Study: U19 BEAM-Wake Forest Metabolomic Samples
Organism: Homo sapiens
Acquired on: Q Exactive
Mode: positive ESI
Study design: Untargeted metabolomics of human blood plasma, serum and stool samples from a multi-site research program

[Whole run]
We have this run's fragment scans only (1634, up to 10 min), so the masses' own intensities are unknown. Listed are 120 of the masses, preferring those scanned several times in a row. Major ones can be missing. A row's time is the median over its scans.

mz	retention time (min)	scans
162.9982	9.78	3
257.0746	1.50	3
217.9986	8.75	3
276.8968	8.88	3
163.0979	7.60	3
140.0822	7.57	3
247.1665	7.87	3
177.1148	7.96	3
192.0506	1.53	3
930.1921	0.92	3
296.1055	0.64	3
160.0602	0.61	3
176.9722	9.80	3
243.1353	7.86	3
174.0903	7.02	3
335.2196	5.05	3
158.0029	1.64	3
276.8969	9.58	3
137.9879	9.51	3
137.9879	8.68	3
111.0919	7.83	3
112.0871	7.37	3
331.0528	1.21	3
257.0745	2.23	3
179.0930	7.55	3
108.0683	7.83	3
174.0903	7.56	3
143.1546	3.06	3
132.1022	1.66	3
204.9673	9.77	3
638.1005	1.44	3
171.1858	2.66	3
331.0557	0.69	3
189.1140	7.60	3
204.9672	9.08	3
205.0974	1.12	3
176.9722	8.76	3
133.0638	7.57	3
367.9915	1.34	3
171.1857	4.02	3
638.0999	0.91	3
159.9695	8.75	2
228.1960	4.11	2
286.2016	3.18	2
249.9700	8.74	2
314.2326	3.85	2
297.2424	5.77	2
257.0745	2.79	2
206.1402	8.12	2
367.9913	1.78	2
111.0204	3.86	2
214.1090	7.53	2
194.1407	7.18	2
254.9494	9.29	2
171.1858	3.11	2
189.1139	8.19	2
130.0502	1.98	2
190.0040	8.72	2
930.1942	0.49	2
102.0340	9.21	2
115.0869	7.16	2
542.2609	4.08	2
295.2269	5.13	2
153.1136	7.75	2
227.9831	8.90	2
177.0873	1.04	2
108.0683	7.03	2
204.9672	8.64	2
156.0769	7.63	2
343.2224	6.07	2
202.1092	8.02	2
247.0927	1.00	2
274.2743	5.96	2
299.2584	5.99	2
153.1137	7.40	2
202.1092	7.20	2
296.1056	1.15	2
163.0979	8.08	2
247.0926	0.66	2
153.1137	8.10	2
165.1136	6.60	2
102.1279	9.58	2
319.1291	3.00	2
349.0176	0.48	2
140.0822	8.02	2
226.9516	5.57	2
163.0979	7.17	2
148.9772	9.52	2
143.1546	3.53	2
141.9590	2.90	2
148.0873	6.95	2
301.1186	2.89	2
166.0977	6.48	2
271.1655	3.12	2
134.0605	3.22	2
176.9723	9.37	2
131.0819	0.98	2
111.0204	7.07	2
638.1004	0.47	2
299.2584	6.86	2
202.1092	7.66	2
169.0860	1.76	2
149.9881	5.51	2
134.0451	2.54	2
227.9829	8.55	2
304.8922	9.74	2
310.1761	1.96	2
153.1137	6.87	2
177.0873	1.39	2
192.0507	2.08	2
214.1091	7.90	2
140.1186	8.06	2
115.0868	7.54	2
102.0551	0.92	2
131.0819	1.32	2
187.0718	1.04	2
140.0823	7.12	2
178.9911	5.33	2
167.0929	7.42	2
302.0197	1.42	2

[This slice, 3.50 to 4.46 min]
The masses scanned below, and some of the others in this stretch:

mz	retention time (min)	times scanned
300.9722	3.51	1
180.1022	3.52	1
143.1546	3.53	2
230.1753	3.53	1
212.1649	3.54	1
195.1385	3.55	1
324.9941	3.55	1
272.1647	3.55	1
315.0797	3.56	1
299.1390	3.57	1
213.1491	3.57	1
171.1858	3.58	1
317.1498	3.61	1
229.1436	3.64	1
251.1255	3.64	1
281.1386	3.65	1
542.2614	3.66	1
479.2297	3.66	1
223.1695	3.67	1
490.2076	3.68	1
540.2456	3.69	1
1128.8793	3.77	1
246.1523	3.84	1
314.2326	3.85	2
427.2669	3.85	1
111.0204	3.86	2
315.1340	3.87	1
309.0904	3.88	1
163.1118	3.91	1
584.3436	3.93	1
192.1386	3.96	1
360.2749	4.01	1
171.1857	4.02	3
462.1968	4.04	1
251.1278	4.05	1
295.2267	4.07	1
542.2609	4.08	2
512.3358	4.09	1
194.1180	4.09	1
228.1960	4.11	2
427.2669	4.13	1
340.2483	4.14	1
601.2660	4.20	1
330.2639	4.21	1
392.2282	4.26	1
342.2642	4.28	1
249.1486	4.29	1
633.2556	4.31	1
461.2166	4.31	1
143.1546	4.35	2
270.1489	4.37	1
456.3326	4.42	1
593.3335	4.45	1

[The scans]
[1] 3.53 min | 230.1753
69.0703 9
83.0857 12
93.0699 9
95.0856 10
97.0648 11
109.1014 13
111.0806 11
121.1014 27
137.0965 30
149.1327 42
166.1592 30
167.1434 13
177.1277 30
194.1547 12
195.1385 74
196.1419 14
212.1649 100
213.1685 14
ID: Composition C12H24NO3+; not identified further. Confidence 1.00.
Peak assignments: 69.0703 C5H9+; 83.0857 C6H11+; 93.0699 C7H9+; 95.0856 C7H11+; 97.0648 C6H9O+; 109.1014 C8H13+; 111.0806 C7H11O+; 121.1014 C9H13+; 137.0965 C9H13O+; 149.1327 C11H17+; 166.1592 C11H20N+ loss of CH2O2 + H2O; 167.1434 C11H19O+ loss of CH5NO2; 177.1277 C12H17O+ loss of 2 H2O + NH3; 194.1547 C12H20NO+ loss of 2 H2O; 195.1385 C12H19O2+ loss of H2O + NH3; 212.1649 C12H22NO2+ loss of H2O

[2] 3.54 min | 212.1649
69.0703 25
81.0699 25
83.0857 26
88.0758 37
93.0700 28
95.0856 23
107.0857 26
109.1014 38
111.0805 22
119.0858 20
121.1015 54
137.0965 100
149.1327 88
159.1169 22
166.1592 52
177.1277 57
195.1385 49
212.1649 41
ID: Composition C12H22NO2+; not identified further. Confidence 1.00.
Peak assignments: 69.0703 C5H9+; 81.0699 C6H9+; 83.0857 C6H11+; 93.0700 C7H9+; 95.0856 C7H11+; 107.0857 C8H11+; 109.1014 C8H13+; 111.0805 C7H11O+; 119.0858 C9H11+; 121.1015 C9H13+ loss of C3H9NO2; 137.0965 C9H13O+ loss of C3H9NO; 149.1327 C11H17+ loss of CH5NO2; 159.1169 C12H15+ loss of 2 H2O + NH3; 166.1592 C11H20N+ loss of CH2O2; 177.1277 C12H17O+ loss of H2O + NH3; 195.1385 C12H19O2+ loss of NH3; 212.1649 C12H22NO2+ (precursor)

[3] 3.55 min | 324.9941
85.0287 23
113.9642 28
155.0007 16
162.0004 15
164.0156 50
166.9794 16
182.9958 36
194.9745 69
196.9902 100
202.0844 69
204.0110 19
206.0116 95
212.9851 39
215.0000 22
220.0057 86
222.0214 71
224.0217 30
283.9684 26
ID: Likely iron adduct ion: FeC11H13N2O4S+. Confidence 0.68.

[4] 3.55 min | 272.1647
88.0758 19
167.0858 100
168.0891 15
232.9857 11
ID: [M+H]+ of C17H21NO2. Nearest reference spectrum Diphenhydramine-N-oxide, C[N+](C)([O-])CCOC(c1ccccc1)c1ccccc1; the fit is partial, so an isomer is as likely.
Peak assignments: 88.0758 C4H10NO+; 167.0858 C13H11+

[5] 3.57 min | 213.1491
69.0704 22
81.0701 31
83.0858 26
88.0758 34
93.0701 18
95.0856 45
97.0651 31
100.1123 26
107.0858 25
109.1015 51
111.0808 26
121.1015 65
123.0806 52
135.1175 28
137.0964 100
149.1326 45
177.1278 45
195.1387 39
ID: C12H21O3+; most likely C12H20O3 as [M+H]+. No structure assigned. Confidence 0.95.
Peak assignments: 69.0704 C5H9+; 81.0701 C6H9+; 83.0858 C6H11+; 93.0701 C7H9+; 95.0856 C7H11+; 97.0651 C6H9O+; 107.0858 C8H11+; 109.1015 C8H13+; 111.0808 C7H11O+; 121.1015 C9H13+ loss of C3H8O3; 123.0806 C8H11O+ loss of C4H10O2; 135.1175 C10H15+ loss of C2H6O3; 137.0964 C9H13O+ loss of C3H8O2; 149.1326 C11H17+ loss of CH2O2 + H2O; 177.1278 C12H17O+ loss of 2 H2O; 195.1387 C12H19O2+ loss of H2O

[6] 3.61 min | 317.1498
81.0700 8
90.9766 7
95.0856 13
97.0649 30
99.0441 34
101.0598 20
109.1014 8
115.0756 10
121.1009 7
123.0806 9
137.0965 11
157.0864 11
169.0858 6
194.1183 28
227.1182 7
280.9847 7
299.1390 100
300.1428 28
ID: C17H21N2O4+; most likely C17H20N2O4 as [M+H]+. No structure assigned. Confidence 0.82.
Peak assignments: 81.0700 C6H9+; 95.0856 C7H11+; 97.0649 C6H9O+; 99.0441 C5H7O2+; 101.0598 C5H9O2+; 109.1014 C8H13+; 115.0756 C6H11O2+; 121.1009 C9H13+; 123.0806 C8H11O+; 137.0965 C9H13O+; 157.0864 C8H13O3+; 169.0858 C9H13O3+; 194.1183 C11H16NO2+; 227.1182 C14H15N2O+ loss of C3H6O3; 299.1390 C17H19N2O3+ loss of H2O

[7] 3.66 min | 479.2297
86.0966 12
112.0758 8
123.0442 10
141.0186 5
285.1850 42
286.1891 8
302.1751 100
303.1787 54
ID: Fragments with one fitting formula: 123.0442 C7H7O2+, 112.0758 C6H10NO+, 86.0966 C5H12N+. Candidate ion formulas, none certain: C26H31N4O5+, score 0.37. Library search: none.

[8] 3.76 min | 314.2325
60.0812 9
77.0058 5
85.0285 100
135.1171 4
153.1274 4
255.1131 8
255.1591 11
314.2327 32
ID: Lipid: CAR 10:1 (C17H31NO4, [M+H]+).
Peak assignments: 60.0812 C3H10N+; 85.0285 C4H5O2+; 135.1171 C10H15+; 153.1274 C10H17O+; 255.1591 C14H23O4+ loss of C3H9N; 314.2327 C17H32NO4+ (precursor)

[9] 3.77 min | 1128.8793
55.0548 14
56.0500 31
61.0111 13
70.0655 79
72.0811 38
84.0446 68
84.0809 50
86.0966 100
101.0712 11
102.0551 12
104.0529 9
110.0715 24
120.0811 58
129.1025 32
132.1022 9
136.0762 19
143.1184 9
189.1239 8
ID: Fragments with one fitting formula: 143.1184 C7H15N2O+, 136.0762 C8H10NO+, 132.1022 C6H14NO2+, 129.1025 C6H13N2O+, 120.0811 C8H10N+, 110.0715 C5H8N3+, 102.0551 C4H8NO2+, 101.0712 C4H9N2O+, 86.0966 C5H12N+, 84.0809 C5H10N+, 84.0446 C4H6NO+, 72.0811 C4H10N+, 70.0655 C4H8N+, 56.0500 C3H6N+, 55.0548 C4H7+. Often a marker: 136.0762 (tyrosine immonium), 120.0811 (phenylalanine immonium), 110.0715 (histidine immonium); isomers are possible. No confident formula. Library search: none.

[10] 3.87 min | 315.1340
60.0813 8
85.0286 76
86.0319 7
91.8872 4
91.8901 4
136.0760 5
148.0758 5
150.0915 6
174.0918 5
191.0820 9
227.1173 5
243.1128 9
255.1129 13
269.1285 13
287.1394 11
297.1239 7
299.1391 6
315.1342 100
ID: Composition C17H19N2O4+; not identified further. Confidence 0.97.
Peak assignments: 60.0813 C3H10N+; 85.0286 C4H5O2+; 136.0760 C8H10NO+; 148.0758 C9H10NO+; 150.0915 C9H12NO+; 174.0918 C11H12NO+; 191.0820 C10H11N2O2+; 227.1173 C14H15N2O+ loss of C3H4O3; 243.1128 C14H15N2O2+ loss of C3H4O2; 255.1129 C15H15N2O2+ loss of C2H4O2; 269.1285 C16H17N2O2+ loss of CH2O2; 287.1394 C16H19N2O3+ loss of CO; 297.1239 C17H17N2O3+ loss of H2O; 315.1342 C17H19N2O4+ (precursor)

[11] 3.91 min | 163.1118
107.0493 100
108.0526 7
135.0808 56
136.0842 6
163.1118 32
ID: Composition C11H15O+; not identified further. Confidence 1.00.
Candidates for C11H16O2 [M+H-H2O]+, with the chance of each: 1-(4-ethoxyphenyl)propan-1-ol, CCOc1ccc(C(O)CC)cc1 0.18; not listed 0.82
Peak assignments: 107.0493 C7H7O+ loss of C4H8; 135.0808 C9H11O+ loss of C2H4; 163.1118 C11H15O+ (precursor)

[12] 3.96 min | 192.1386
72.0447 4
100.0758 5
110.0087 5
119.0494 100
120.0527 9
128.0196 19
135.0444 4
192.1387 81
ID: Composition C12H18NO+; not identified further. Confidence 1.00. Likely class: Benzene and substituted derivatives.
Peak assignments: 72.0447 C3H6NO+; 100.0758 C5H10NO+ loss of C7H8; 119.0494 C8H7O+ loss of C4H11N; 192.1387 C12H18NO+ (precursor)

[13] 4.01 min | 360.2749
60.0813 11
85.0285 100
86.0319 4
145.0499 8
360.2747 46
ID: CAR 12:0;O, C19H37NO5, [M+H]+; acylcarnitine by its class-specific fragments.
Peak assignments: 60.0813 C3H10N+; 85.0285 C4H5O2+; 145.0499 C6H9O4+; 360.2747 C19H38NO5+ (precursor)

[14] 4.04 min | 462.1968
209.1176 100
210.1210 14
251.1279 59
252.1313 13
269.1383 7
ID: C20H32NO11+; most likely C20H28O11 as [M+NH4]+. No structure assigned. Confidence 0.99.
Peak assignments: 209.1176 C12H17O3+; 251.1279 C14H19O4+; 269.1383 C14H21O5+

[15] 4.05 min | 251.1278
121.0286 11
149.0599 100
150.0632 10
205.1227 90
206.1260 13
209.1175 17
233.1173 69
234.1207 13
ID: Composition C14H19O4+; not identified further. Confidence 1.00. Likely class: Organooxygen compounds.
Peak assignments: 121.0286 C7H5O2+; 149.0599 C9H9O2+; 205.1227 C13H17O2+ loss of CH2O2; 209.1175 C12H17O3+ loss of C2H2O; 233.1173 C14H17O3+ loss of H2O

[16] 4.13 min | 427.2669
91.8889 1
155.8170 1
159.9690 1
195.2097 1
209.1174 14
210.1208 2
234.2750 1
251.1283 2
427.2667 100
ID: C21H40NaO7+; most likely C21H40O7 as [M+Na]+. No structure assigned. Confidence 0.92. Likely class: Fatty Acyls. This ion alone may not settle the call.
Peak assignments: 209.1174 C12H17O3+; 427.2667 C21H40NaO7+ (precursor)

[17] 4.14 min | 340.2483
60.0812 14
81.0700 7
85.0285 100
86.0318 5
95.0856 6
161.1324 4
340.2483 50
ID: Fragments are those of a acylcarnitine. Mass fits CAR 12:2, C19H33NO4, as [M+H]+.
Peak assignments: 60.0812 C3H10N+; 81.0700 C6H9+; 85.0285 C4H5O2+; 95.0856 C7H11+; 161.1324 C12H17+; 340.2483 C19H34NO4+ (precursor)

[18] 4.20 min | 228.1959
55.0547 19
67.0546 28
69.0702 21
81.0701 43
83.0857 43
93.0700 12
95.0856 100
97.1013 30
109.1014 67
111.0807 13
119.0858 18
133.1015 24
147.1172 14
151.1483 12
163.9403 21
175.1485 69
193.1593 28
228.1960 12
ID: Composition C13H26NO2+; not identified further. Confidence 1.00. Likely class: Fatty Acyls.
Peak assignments: 55.0547 C4H7+; 67.0546 C5H7+; 69.0702 C5H9+; 81.0701 C6H9+; 83.0857 C6H11+; 93.0700 C7H9+; 95.0856 C7H11+; 97.1013 C7H13+; 109.1014 C8H13+; 111.0807 C7H11O+; 119.0858 C9H11+; 133.1015 C10H13+; 147.1172 C11H15+; 151.1483 C11H19+ loss of C2H7NO2; 175.1485 C13H19+ loss of 2 H2O + NH3; 193.1593 C13H21O+ loss of H2O + NH3; 228.1960 C13H26NO2+ (precursor)

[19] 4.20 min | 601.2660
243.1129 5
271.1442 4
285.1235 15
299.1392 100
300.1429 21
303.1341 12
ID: Composition C33H37N4O7+; not identified further. Confidence 0.95. Likely class: Tetrapyrroles and derivatives.
Peak assignments: 243.1129 C14H15N2O2+; 271.1442 C16H19N2O2+; 285.1235 C16H17N2O3+; 299.1392 C17H19N2O3+; 303.1341 C16H19N2O4+

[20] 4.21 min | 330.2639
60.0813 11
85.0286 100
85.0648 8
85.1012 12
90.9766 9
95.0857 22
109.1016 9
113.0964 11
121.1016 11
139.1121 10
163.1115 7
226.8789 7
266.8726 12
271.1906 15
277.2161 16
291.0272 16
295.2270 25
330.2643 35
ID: Level 3: CAR 11:0 | C18H35NO4 | [M+H]+. The spectrum gives chain length, not branching or attachment site.
Peak assignments: 60.0813 C3H10N+; 85.0286 C4H5O2+; 85.0648 C5H9O+; 85.1012 C6H13+; 95.0857 C7H11+; 109.1016 C8H13+; 113.0964 C7H13O+; 121.1016 C9H13+; 139.1121 C9H15O+; 163.1115 C11H15O+; 271.1906 C15H27O4+ loss of C3H9N; 277.2161 C18H29O2+ loss of 2 H2O + NH3; 295.2270 C18H31O3+ loss of H2O + NH3; 330.2643 C18H36NO4+ (precursor)

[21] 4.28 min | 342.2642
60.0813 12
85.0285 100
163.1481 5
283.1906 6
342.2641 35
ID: [M+H]+ of CAR 12:1, C19H35NO4 (rule-based lipid annotation).
Peak assignments: 60.0813 C3H10N+; 85.0285 C4H5O2+; 163.1481 C12H19+; 283.1906 C16H27O4+ loss of C3H9N; 342.2641 C19H36NO4+ (precursor)

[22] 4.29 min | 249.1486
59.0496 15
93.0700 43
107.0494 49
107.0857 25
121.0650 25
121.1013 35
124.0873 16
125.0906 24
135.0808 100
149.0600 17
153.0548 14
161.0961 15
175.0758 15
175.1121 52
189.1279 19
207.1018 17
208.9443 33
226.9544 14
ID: Composition C15H21O3+; not identified further. Confidence 1.00.
Peak assignments: 59.0496 C3H7O+; 93.0700 C7H9+; 107.0494 C7H7O+; 107.0857 C8H11+; 121.0650 C8H9O+; 121.1013 C9H13+; 135.0808 C9H11O+; 149.0600 C9H9O2+; 153.0548 C8H9O3+ loss of C7H12; 161.0961 C11H13O+ loss of C4H8O2; 175.0758 C11H11O2+ loss of C4H10O; 175.1121 C12H15O+ loss of C3H6O2; 189.1279 C13H17O+ loss of C2H4O2; 207.1018 C12H15O3+ loss of C3H6

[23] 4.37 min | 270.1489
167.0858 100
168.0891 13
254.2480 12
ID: Composition C17H20NO2+; not identified further. Confidence 0.94.
Candidates for C17H16O2 [M+NH4]+, with the chance of each: benzhydryl 2-methylprop-2-enoate, C=C(C)C(=O)OC(c1ccccc1)c1ccccc1 0.18; benzhydryl cyclopropanecarboxylate, O=C(OC(c1ccccc1)c1ccccc1)C1CC1 0.05; (4-phenylphenyl)methyl 2-methylprop-2-enoate, C=C(C)C(=O)OCc1ccc(-c2ccccc2)cc1 0.05; benzhydryl (Z)-but-2-enoate, CC=CC(=O)OC(c1ccccc1)c1ccccc1 0.05; (4-phenylphenyl)methyl but-2-enoate, CC=CC(=O)OCc1ccc(-c2ccccc2)cc1 0.04; not listed 0.63
Peak assignments: 167.0858 C13H11+

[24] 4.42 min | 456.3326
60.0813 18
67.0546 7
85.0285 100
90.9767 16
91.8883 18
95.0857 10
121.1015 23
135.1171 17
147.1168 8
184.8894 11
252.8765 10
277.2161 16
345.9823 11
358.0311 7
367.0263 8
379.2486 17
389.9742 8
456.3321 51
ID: acylcarnitine; CAR 18:2;O2; C25H45NO6; [M+H]+.
Peak assignments: 60.0813 C3H10N+; 67.0546 C5H7+; 85.0285 C4H5O2+; 95.0857 C7H11+; 121.1015 C9H13+; 135.1171 C10H15+; 147.1168 C11H15+; 277.2161 C18H29O2+; 379.2486 C22H35O5+; 456.3321 C25H46NO6+ (precursor)

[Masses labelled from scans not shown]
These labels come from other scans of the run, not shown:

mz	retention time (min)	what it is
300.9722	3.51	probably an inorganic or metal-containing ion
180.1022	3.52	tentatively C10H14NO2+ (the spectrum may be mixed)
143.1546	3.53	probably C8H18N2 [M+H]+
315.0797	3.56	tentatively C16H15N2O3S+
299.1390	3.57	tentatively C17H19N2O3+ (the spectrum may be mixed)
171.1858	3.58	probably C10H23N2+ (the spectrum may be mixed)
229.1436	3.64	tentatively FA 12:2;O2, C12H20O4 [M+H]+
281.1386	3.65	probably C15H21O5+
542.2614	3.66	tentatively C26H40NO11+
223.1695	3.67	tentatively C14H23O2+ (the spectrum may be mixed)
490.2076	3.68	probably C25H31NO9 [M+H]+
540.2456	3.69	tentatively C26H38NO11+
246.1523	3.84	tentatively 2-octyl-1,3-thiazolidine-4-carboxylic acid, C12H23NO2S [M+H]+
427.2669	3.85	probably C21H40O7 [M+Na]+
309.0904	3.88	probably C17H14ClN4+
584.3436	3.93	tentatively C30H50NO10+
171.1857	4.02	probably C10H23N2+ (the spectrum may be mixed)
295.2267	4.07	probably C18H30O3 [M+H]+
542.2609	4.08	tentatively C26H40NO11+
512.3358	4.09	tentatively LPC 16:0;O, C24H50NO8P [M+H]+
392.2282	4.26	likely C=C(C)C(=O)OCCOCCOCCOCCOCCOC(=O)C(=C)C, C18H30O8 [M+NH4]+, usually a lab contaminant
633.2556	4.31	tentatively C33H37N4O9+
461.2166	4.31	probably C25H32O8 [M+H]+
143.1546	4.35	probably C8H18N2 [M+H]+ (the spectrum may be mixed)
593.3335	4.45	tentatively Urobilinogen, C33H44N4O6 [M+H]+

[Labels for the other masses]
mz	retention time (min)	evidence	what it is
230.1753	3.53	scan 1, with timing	probably [M+NH4]+ of the molecule that gives 213.1491 (C12H20O3)
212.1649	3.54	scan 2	C12H22NO2+
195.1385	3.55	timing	probably [M+H-H2O]+ of the molecule that gives 213.1491 (C12H20O3)
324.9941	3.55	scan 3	probably an iron adduct ion
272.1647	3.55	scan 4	tentatively Diphenhydramine-N-oxide or an isomer, C17H21NO2 [M+H]+
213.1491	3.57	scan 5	probably C12H20O3 [M+H]+
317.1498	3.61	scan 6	probably C17H20N2O4 [M+H]+
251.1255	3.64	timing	probably [M+Na]+ of the molecule that gives 229.1436 (tentatively FA 12:2;O2)
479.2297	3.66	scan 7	no label
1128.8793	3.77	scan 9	no label
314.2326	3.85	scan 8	CAR 10:1, C17H31NO4 [M+H]+
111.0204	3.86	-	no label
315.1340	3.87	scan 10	C17H19N2O4+
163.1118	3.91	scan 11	C11H15O+
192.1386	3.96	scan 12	C12H18NO+
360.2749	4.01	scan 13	CAR 12:0;O, C19H37NO5 [M+H]+
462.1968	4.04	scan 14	probably C20H28O11 [M+NH4]+
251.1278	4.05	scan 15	C14H19O4+
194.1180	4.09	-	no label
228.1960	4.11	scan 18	C13H26NO2+
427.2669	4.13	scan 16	probably C21H40O7 [M+Na]+
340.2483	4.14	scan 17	CAR 12:2, C19H33NO4 [M+H]+
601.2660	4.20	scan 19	C33H37N4O7+
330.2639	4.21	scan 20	CAR 11:0, C18H35NO4 [M+H]+
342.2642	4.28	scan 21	CAR 12:1, C19H35NO4 [M+H]+
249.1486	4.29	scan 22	C15H21O3+
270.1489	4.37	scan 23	C17H20NO2+
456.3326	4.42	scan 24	CAR 18:2;O2, C25H45NO6 [M+H]+

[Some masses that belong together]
- At 3.57 min, 3 masses probably come from one molecule, C12H20O3: 213.1491 [M+H]+, 230.1753 [M+NH4]+ and 195.1385 [M+H-H2O]+.
- At 3.64 min, 2 masses probably come from one molecule, tentatively FA 12:2;O2 (C12H20O4): 229.1436 [M+H]+ and 251.1255 [M+Na]+.